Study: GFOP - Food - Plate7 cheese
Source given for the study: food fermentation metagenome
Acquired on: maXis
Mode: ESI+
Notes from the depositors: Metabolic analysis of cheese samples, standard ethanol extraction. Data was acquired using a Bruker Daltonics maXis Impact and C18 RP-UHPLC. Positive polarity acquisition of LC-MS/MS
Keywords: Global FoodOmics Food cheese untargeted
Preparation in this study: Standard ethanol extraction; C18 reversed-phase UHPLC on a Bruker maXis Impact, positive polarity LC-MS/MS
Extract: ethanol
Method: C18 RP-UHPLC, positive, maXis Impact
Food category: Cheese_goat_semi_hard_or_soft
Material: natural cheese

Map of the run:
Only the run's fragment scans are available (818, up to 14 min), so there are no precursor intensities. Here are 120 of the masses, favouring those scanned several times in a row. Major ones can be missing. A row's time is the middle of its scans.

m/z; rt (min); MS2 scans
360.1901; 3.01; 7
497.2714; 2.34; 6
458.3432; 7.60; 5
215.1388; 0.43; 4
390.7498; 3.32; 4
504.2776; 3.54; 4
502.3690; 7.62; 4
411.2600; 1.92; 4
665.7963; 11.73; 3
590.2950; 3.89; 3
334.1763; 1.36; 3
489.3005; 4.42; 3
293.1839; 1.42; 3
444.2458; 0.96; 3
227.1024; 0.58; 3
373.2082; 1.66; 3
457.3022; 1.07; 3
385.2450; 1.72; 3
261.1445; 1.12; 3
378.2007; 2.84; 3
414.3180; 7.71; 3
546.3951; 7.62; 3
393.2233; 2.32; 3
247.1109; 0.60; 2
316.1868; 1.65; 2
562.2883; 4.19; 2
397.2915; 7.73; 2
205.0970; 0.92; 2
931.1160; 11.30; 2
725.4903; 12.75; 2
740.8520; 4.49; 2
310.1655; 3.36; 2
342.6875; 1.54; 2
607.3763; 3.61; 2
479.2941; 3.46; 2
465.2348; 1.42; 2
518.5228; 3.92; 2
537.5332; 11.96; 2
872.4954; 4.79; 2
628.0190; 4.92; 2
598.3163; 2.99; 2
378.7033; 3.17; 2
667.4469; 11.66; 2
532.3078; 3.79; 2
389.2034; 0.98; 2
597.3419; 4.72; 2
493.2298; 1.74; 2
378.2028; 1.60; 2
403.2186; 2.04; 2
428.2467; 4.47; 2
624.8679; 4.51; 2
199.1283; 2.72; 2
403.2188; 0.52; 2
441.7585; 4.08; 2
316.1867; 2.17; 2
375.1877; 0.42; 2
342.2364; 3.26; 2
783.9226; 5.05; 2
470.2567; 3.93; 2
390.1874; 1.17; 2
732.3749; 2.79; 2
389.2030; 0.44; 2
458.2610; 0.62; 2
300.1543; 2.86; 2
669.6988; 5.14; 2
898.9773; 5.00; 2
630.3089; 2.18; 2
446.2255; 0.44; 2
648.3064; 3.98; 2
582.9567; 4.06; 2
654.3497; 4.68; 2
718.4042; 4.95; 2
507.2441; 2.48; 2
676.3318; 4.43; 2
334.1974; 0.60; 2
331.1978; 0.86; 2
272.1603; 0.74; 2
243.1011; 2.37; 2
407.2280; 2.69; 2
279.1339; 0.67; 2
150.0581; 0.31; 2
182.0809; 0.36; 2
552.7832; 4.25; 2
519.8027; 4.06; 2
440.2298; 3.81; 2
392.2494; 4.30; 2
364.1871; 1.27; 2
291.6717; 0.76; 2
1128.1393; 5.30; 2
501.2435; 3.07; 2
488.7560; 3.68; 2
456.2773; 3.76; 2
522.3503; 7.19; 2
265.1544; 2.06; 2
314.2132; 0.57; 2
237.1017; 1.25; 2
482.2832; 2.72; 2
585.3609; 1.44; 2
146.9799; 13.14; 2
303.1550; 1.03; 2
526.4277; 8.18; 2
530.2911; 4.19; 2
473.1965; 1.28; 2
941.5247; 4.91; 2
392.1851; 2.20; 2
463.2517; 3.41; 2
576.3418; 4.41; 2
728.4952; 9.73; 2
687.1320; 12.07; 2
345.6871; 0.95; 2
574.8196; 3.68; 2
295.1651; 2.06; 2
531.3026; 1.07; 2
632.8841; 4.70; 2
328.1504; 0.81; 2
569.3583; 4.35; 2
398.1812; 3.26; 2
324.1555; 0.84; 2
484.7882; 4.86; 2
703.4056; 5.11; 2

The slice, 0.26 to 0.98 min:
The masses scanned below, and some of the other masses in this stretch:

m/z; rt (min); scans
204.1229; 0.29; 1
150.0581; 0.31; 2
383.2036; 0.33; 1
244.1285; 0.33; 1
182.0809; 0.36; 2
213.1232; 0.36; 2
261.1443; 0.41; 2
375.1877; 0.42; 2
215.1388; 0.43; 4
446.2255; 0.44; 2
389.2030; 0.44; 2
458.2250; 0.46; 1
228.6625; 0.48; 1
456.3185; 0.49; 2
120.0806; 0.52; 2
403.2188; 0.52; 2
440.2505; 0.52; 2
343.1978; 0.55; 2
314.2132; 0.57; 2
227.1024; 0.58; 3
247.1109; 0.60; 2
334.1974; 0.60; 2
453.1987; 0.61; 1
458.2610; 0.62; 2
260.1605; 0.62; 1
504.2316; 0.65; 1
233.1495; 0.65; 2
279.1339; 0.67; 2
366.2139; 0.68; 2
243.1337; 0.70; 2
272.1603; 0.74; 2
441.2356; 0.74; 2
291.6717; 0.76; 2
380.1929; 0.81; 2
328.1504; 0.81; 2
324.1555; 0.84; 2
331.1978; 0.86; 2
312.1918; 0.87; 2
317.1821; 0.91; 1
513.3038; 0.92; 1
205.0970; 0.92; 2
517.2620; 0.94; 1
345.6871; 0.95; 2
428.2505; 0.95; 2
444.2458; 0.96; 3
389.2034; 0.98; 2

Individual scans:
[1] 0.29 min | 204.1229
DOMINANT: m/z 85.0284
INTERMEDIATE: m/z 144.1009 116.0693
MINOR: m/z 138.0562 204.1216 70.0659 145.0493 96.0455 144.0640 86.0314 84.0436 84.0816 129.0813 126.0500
[M]+ of C9H18NO4; best candidate, uncertain: Acetylcarnitine, CC(=O)OC(CC(=O)O)C[N+](C)(C)C. The call may need more than this one scan. (p = 0.66).
Assigned peaks: 204.1216 precursor | 145.0493 C6H9O4+ loss of C3H9N | 144.1009 C7H14NO2+ loss of C2H4O2 | 85.0284 C4H5O2+ | 84.0436 C4H6NO+ | 70.0659 C4H8N+
Chance of each structure for C9H18NO4 [M]+: Acetylcarnitine, CC(=O)OC(CC(=O)O)C[N+](C)(C)C, p=66% | not listed, p=34%

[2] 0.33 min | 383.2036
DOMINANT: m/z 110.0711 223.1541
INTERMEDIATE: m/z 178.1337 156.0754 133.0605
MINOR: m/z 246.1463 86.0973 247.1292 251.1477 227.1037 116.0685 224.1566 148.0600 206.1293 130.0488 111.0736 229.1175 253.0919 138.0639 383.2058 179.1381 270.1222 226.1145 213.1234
Ion formula probably C16H27N6O5+. (p = 0.66).
Assigned peaks: 383.2058 precursor | 253.0919 C10H13N4O4+ | 229.1175 C10H17N2O4+ | 206.1293 C11H16N3O+ | 178.1337 C10H16N3+ | 148.0600 C5H10NO4+ | 133.0605 C4H9N2O3+ | 130.0488 C5H8NO3+ | 110.0711 C5H8N3+
Chance of each structure for C16H26N6O5 [M+H]+: CC(C)CC(NC(=O)C(N)Cc1cnc[nH]1)C(=O)NC(CC(N)=O)C(=O)O, p=14% | CCC(C)C(NC(=O)C(N)Cc1cnc[nH]1)C(=O)NC(CC(N)=O)C(=O)O, p=11% | not listed, p=75%

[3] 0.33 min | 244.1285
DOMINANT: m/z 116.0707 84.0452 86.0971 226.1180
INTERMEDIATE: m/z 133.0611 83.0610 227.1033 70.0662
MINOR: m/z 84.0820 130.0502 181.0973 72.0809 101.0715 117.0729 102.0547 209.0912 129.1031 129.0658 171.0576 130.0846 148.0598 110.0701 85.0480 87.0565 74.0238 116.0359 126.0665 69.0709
[M+H]+ of C10H17N3O4; a weak lead is glutaminylproline, NC(=O)CCC(N)C(=O)N1CCCC1C(=O)O or something close to it. (p = 0.55).
Assigned peaks: 226.1180 C10H16N3O3+ loss of H2O | 209.0912 C10H13N2O3+ loss of H2O + NH3 | 181.0973 C9H13N2O2+ loss of CH5NO2 | 148.0598 C5H10NO4+ loss of C5H8N2 | 133.0611 C4H9N2O3+ | 130.0502 C5H8NO3+ | 129.0658 C5H9N2O2+ | 126.0665 C5H8N3O+ | 116.0707 C5H10NO2+ | 110.0701 C5H8N3+ | 102.0547 C4H8NO2+ | 101.0715 C4H9N2O+ | 86.0971 C5H12N+ | 84.0452 C4H6NO+ | 83.0610 C4H7N2+ | 74.0238 C2H4NO2+ | 72.0809 C4H10N+

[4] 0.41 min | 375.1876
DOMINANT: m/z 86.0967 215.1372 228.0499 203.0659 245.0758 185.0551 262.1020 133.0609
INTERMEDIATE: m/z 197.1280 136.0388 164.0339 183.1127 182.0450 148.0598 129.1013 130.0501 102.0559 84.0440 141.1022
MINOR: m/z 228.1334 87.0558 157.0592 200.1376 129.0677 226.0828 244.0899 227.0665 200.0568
Ion C15H27N4O7+, likely [M+H]+ of C15H26N4O7; structure open. (p = 0.97).
Assigned peaks: 262.1020 C9H16N3O6+ | 245.0758 C9H13N2O6+ | 228.1334 C10H18N3O3+ | 228.0499 C9H10NO6+ | 227.0665 C9H11N2O5+ | 203.0659 C7H11N2O5+ | 197.1280 C10H17N2O2+ | 185.0551 C7H9N2O4+ | 183.1127 C9H15N2O2+ | 182.0450 C8H8NO4+ | 164.0339 C8H6NO3+ | 148.0598 C5H10NO4+ | 141.1022 C7H13N2O+ | 136.0388 C7H6NO2+ | 133.0609 C4H9N2O3+ | 130.0501 C5H8NO3+ | 129.1013 C6H13N2O+ | 87.0558 C3H7N2O+ | 86.0967 C5H12N+ | 84.0440 C4H6NO+
Chance of each structure for C15H26N4O7 [M+H]+: Leu-Asn-Glu, CC(C)CC(N)C(=O)NC(CC(N)=O)C(=O)NC(CCC(=O)O)C(=O)O, p=7% | Ile-Asn-Glu, CCC(C)C(N)C(=O)NC(CC(N)=O)C(=O)NC(CCC(=O)O)C(=O)O, p=6% | not listed, p=87%

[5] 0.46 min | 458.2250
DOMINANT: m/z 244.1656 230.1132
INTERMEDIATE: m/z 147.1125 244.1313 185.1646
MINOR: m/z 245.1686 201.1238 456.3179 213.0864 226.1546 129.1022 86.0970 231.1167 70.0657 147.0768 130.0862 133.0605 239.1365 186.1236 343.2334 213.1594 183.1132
By mass alone: 147.1125 C6H15N2O2+, 130.0862 C6H12NO2+, 129.1022 C6H13N2O+. No formula scored well. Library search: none.

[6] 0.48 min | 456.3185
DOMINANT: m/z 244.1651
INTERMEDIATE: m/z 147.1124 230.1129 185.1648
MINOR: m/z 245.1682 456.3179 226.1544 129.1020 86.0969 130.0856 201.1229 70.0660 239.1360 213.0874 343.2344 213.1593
By mass alone: 147.1124 C6H15N2O2+, 130.0856 C6H12NO2+, 129.1020 C6H13N2O+. No formula scored well. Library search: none.

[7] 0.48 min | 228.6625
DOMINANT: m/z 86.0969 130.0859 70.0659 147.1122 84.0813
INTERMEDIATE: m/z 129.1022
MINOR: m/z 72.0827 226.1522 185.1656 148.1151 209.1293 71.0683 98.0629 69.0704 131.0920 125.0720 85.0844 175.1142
No formula scored well. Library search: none.

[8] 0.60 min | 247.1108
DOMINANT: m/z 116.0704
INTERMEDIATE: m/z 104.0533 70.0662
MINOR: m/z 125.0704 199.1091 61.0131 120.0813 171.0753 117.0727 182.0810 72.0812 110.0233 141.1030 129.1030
Likely Methionylproline, CSCCC(N)C(=O)N1CCCC1C(=O)O or a close isomer (C10H18N2O3S, [M+H]+). (p = 0.75).
Assigned peaks: 182.0810 C9H12NO3+ | 171.0753 C7H11N2O3+ loss of C3H8S | 125.0704 C6H9N2O+ | 120.0813 C8H10N+ | 116.0704 C5H10NO2+ | 110.0233 C5H4NO2+ | 104.0533 C4H10NS+ | 72.0812 C4H10N+

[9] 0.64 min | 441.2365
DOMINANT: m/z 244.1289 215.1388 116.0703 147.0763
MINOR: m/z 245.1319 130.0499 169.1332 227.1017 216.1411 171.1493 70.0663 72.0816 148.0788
By mass alone: 171.1493 C9H19N2O+, 169.1332 C9H17N2O+, 147.0763 C5H11N2O3+, 130.0499 C5H8NO3+, 116.0703 C5H10NO2+. No formula scored well. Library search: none.

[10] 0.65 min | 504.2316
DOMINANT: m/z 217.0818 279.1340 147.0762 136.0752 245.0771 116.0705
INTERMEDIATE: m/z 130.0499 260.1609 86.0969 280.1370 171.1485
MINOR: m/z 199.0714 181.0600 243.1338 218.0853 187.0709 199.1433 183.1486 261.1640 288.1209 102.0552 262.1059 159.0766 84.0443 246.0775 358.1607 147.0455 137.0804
Ion C20H34N5O10+, likely [M+H]+ of C20H33N5O10; structure open. (p = 0.89).
Assigned peaks: 358.1607 C15H24N3O7+ | 279.1340 C14H19N2O4+ | 260.1609 C11H22N3O4+ | 245.0771 C9H13N2O6+ | 243.1338 C11H19N2O4+ | 217.0818 C8H13N2O5+ | 199.1433 C10H19N2O2+ | 199.0714 C8H11N2O4+ | 187.0709 C7H11N2O4+ | 183.1486 C10H19N2O+ | 181.0600 C8H9N2O3+ | 171.1485 C9H19N2O+ | 159.0766 C6H11N2O3+ | 147.0762 C5H11N2O3+ | 136.0752 C8H10NO+ | 130.0499 C5H8NO3+ | 116.0705 C5H10NO2+ | 102.0552 C4H8NO2+ | 86.0969 C5H12N+ | 84.0443 C4H6NO+

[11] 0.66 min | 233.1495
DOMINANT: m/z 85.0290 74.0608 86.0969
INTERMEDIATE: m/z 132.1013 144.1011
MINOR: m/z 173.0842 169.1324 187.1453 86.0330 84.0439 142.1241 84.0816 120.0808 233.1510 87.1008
[M+H]+ of C10H20N2O4; a weak lead is Threonylleucine, CC(C)CC(NC(=O)C(N)C(C)O)C(=O)O or something close to it. (p = 0.62).
Assigned peaks: 233.1510 precursor | 169.1324 C9H17N2O+ loss of CH2O2 + H2O | 144.1011 C7H14NO2+ loss of C3H7NO2 | 132.1013 C6H14NO2+ | 120.0808 C8H10N+ | 86.0969 C5H12N+ | 85.0290 C4H5O2+ | 84.0816 C5H10N+ | 84.0439 C4H6NO+ | 74.0608 C3H8NO+
Chance of each structure for C10H20N2O4 [M+H]+: Threonylleucine, CC(C)CC(NC(=O)C(N)C(C)O)C(=O)O, p=49% | Thr-Ile, CCC(C)C(NC(=O)C(N)C(C)O)C(=O)O, p=7% | not listed, p=44%

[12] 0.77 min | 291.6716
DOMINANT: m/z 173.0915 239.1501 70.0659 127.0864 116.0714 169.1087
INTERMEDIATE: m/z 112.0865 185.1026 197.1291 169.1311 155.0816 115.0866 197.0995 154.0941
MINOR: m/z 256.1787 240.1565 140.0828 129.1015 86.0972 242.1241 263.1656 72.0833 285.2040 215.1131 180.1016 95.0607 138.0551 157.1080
No formula scored well. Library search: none.

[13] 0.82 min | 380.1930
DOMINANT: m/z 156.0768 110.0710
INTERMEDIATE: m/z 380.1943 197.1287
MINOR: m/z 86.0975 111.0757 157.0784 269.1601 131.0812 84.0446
Ion formula probably C17H26N5O5+. (p = 0.84).
Assigned peaks: 380.1943 precursor | 269.1601 C12H21N4O3+ | 197.1287 C10H17N2O2+ | 156.0768 C6H10N3O2+ | 131.0812 C5H11N2O2+ | 110.0710 C5H8N3+ | 84.0446 C4H6NO+

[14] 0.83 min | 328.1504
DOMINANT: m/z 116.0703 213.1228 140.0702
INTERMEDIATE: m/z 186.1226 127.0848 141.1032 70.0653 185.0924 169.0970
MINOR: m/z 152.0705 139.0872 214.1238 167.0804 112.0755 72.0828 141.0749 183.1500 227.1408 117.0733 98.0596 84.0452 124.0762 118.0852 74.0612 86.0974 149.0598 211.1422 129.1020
By mass alone: 169.0970 C8H13N2O2+, 152.0705 C8H10NO2+, 140.0702 C7H10NO2+, 116.0703 C5H10NO2+, 112.0755 C6H10NO+, 98.0596 C5H8NO+, 70.0653 C4H8N+. Commonly read as 70.0653 (proline immonium), though other structures fit. Tentative formulas, best first: C14H22N3O6+ 0.10. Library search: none.

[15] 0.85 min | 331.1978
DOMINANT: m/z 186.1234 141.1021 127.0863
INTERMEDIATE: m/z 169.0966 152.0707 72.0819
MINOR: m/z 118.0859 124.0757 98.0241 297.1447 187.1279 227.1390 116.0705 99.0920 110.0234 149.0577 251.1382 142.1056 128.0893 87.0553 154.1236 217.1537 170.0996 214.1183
[M+H]+ of C14H26N4O5; a weak lead is Asn-Val-Val, CC(C)C(NC(=O)C(NC(=O)C(N)CC(N)=O)C(C)C)C(=O)O or something close to it. (p = 0.61).
Assigned peaks: 251.1382 C13H19N2O3+ | 227.1390 C11H19N2O3+ | 186.1234 C8H16N3O2+ | 169.0966 C8H13N2O2+ | 152.0707 C8H10NO2+ | 141.1021 C7H13N2O+ | 127.0863 C6H11N2O+ | 124.0757 C7H10NO+ | 118.0859 C5H12NO2+ | 116.0705 C5H10NO2+ | 110.0234 C5H4NO2+ | 99.0920 C5H11N2+ | 98.0241 C4H4NO2+ | 87.0553 C3H7N2O+

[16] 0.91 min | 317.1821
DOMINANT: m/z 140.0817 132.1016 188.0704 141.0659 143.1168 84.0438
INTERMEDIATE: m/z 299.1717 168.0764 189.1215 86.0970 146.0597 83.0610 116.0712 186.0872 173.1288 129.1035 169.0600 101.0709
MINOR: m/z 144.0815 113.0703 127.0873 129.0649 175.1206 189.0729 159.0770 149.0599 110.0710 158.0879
Ion formula probably C13H25N4O5+. (p = 0.55).
Assigned peaks: 299.1717 C13H23N4O4+ loss of H2O | 188.0704 C11H10NO2+ | 186.0872 C7H12N3O3+ | 173.1288 C8H17N2O2+ | 169.0600 C7H9N2O3+ | 168.0764 C7H10N3O2+ | 159.0770 C6H11N2O3+ | 149.0599 C9H9O2+ | 146.0597 C9H8NO+ | 144.0815 C10H10N+ | 143.1168 C7H15N2O+ | 141.0659 C6H9N2O2+ | 140.0817 C6H10N3O+ | 132.1016 C6H14NO2+ | 129.0649 C5H9N2O2+ | 127.0873 C6H11N2O+ | 116.0712 C5H10NO2+ | 113.0703 C5H9N2O+ | 110.0710 C5H8N3+ | 101.0709 C4H9N2O+ | 86.0970 C5H12N+ | 84.0438 C4H6NO+ | 83.0610 C4H7N2+
Chance of each structure for C13H24N4O5 [M+H]+: CC(C)CC(NC(=O)CNC(=O)CNC(=O)C(C)N)C(=O)O, p=10% | Gln-Gly-Leu, CC(C)CC(NC(=O)CNC(=O)C(N)CCC(N)=O)C(=O)O, p=5% | Gln-Gly-Ile, CCC(C)C(NC(=O)CNC(=O)C(N)CCC(N)=O)C(=O)O, p=4% | Gly-Gln-Leu, CC(C)CC(NC(=O)C(CCC(N)=O)NC(=O)CN)C(=O)O, p=4% | not listed, p=77%

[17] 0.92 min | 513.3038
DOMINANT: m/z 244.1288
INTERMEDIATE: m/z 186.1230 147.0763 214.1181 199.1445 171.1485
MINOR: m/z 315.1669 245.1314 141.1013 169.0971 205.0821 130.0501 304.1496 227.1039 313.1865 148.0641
By mass alone: 171.1485 C9H19N2O+, 169.0971 C8H13N2O2+, 147.0763 C5H11N2O3+, 130.0501 C5H8NO3+. No formula scored well. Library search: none.

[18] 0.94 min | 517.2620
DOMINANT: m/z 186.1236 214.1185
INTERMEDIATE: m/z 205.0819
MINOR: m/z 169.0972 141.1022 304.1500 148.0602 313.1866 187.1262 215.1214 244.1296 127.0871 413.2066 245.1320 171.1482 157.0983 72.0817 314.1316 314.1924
Ion formula probably C21H37N6O9+. (p = 0.56).
Assigned peaks: 313.1866 C14H25N4O4+ | 304.1500 C12H22N3O6+ | 244.1296 C10H18N3O4+ | 214.1185 C9H16N3O3+ | 186.1236 C8H16N3O2+ | 169.0972 C8H13N2O2+ | 148.0602 C5H10NO4+ | 141.1022 C7H13N2O+ | 127.0871 C6H11N2O+

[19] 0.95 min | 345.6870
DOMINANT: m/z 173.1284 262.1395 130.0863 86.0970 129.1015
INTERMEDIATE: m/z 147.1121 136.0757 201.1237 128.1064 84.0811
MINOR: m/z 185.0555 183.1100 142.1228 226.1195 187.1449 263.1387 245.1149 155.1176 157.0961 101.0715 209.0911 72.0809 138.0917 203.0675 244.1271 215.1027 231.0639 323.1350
By mass alone: 142.1228 C8H16NO+, 136.0757 C8H10NO+, 130.0863 C6H12NO2+, 128.1064 C7H14NO+, 84.0811 C5H10N+, 72.0809 C4H10N+. Commonly read as 136.0757 (tyrosine immonium), 84.0811 (lysine or pipecolate immonium), though other structures fit. No formula scored well. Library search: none.

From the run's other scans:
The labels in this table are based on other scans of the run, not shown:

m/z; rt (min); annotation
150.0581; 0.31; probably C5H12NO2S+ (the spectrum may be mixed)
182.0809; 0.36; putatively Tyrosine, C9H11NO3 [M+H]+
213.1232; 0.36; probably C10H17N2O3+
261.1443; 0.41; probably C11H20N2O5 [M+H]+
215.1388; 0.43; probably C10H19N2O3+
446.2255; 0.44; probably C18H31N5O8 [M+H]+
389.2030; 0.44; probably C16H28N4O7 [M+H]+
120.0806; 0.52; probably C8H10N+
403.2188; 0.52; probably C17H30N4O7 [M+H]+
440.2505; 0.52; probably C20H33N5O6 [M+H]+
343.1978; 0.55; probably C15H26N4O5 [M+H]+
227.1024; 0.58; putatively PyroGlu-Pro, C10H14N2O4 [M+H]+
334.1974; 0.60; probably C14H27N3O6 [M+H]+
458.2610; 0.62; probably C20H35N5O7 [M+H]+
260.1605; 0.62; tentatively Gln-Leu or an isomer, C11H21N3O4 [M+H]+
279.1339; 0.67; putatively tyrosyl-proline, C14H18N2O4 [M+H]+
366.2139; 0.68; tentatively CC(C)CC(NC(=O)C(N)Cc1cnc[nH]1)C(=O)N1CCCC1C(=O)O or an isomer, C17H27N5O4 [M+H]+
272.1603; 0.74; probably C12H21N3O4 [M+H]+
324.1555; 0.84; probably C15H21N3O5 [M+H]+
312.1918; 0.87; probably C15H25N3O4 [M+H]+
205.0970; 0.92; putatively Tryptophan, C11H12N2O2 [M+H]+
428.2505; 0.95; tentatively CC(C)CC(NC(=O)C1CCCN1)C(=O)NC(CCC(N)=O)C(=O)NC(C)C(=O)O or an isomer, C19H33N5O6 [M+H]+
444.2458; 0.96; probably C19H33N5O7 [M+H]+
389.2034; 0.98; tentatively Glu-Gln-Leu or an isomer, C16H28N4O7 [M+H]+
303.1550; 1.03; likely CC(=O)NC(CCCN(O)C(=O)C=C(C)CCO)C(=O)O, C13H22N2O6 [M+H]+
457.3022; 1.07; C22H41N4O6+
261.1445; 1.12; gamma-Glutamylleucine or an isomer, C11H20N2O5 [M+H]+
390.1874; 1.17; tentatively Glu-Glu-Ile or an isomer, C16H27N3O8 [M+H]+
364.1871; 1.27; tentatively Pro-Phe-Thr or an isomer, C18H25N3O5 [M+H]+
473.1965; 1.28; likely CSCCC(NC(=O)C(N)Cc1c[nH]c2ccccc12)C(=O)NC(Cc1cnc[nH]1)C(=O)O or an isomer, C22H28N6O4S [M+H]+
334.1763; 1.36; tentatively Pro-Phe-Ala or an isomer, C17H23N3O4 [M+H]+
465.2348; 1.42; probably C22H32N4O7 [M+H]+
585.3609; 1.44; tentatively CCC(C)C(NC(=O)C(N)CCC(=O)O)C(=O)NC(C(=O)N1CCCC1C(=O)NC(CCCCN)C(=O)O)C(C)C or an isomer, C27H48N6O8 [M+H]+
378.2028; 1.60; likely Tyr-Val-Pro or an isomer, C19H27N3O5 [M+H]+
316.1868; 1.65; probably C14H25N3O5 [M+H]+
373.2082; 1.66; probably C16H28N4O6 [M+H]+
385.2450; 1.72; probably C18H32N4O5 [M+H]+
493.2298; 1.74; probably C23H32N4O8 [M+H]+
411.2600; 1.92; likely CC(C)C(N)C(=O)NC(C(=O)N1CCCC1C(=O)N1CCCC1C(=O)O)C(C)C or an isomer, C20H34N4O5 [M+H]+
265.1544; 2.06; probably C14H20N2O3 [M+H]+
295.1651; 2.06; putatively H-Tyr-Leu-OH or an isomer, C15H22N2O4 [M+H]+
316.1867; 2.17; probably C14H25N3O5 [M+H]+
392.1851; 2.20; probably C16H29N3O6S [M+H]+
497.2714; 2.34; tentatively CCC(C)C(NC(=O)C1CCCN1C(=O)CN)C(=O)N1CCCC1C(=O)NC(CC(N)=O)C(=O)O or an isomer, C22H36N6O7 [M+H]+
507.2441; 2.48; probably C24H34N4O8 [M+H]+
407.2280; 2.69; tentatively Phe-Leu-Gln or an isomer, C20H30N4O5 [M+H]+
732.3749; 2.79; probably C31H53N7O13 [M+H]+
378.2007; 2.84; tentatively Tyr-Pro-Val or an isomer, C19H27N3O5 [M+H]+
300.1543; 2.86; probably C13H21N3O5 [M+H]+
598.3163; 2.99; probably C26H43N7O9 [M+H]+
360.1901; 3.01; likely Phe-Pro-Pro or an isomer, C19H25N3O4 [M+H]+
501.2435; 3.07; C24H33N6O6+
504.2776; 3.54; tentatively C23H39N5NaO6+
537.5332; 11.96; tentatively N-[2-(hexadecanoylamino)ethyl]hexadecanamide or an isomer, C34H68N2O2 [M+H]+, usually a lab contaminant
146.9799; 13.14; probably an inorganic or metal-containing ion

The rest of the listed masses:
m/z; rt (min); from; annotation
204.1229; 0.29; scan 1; tentatively Acetylcarnitine, C9H18NO4 [M]+
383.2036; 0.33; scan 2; tentatively C16H27N6O5+
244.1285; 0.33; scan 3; tentatively glutaminylproline or an isomer, C10H17N3O4 [M+H]+
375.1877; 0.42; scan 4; probably C15H26N4O7 [M+H]+
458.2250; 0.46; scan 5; not assigned
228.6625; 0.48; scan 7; not assigned
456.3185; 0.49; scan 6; not assigned
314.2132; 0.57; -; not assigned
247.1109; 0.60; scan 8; likely Methionylproline or an isomer, C10H18N2O3S [M+H]+
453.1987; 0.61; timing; probably [2M+H]+ of the molecule that gives 227.1024 (putatively PyroGlu-Pro)
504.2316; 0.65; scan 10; probably C20H33N5O10 [M+H]+
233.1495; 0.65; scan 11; tentatively Threonylleucine or an isomer, C10H20N2O4 [M+H]+
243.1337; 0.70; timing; probably [M+H-NH3]+ of the molecule that gives 260.1605 (tentatively Gln-Leu or an isomer)
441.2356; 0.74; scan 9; not assigned
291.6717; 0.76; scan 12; not assigned
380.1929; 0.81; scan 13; tentatively C17H26N5O5+
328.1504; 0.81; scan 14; not assigned
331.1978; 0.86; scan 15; tentatively Asn-Val-Val or an isomer, C14H26N4O5 [M+H]+
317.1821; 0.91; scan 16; tentatively C13H25N4O5+
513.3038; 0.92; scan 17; not assigned
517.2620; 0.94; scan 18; tentatively C21H37N6O9+
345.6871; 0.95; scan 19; not assigned
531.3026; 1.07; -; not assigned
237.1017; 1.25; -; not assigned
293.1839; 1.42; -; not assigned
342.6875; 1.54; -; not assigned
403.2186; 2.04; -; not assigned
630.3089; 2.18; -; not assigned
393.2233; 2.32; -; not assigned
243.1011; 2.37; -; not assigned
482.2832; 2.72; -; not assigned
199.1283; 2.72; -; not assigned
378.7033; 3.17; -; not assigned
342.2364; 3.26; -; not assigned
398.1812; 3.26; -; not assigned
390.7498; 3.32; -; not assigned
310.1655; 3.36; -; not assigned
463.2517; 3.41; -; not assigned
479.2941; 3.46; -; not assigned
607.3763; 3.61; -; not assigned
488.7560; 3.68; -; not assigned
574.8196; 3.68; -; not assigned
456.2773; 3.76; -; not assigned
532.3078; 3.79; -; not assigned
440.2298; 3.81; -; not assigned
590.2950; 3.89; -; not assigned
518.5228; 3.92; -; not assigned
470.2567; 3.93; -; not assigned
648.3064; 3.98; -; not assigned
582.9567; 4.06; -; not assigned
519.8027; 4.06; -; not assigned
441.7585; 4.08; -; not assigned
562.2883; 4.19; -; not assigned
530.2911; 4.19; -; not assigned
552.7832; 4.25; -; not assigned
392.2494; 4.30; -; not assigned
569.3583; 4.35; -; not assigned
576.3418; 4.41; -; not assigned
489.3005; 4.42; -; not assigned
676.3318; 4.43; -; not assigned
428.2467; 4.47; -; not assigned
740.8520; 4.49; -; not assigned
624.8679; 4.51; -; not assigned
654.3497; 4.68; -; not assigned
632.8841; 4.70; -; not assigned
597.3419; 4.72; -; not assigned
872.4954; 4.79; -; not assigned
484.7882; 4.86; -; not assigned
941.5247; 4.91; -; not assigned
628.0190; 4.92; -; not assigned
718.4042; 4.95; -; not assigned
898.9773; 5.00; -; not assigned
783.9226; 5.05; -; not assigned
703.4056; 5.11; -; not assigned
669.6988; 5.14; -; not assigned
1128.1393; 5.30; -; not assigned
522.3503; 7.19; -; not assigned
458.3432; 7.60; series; probably a PEG-type polymer or detergent, one of a series with steps of C2H4O
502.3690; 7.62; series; probably a PEG-type polymer or detergent, one of a series with steps of C2H4O
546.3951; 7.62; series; probably a PEG-type polymer or detergent, one of a series with steps of C2H4O
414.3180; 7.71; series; probably a PEG-type polymer or detergent, one of a series with steps of C2H4O
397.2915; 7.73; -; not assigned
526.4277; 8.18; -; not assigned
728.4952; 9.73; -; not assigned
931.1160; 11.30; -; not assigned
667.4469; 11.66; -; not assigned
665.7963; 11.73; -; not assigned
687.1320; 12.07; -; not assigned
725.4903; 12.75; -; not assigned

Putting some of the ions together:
- At 0.58 min, 2 masses probably come from one molecule, putatively PyroGlu-Pro (C10H14N2O4): 227.1024 [M+H]+ and 453.1987 [2M+H]+.
- At 0.62 min, 2 masses probably come from one molecule, tentatively Gln-Leu or an isomer (C11H21N3O4): 260.1605 [M+H]+ and 243.1337 [M+H-NH3]+.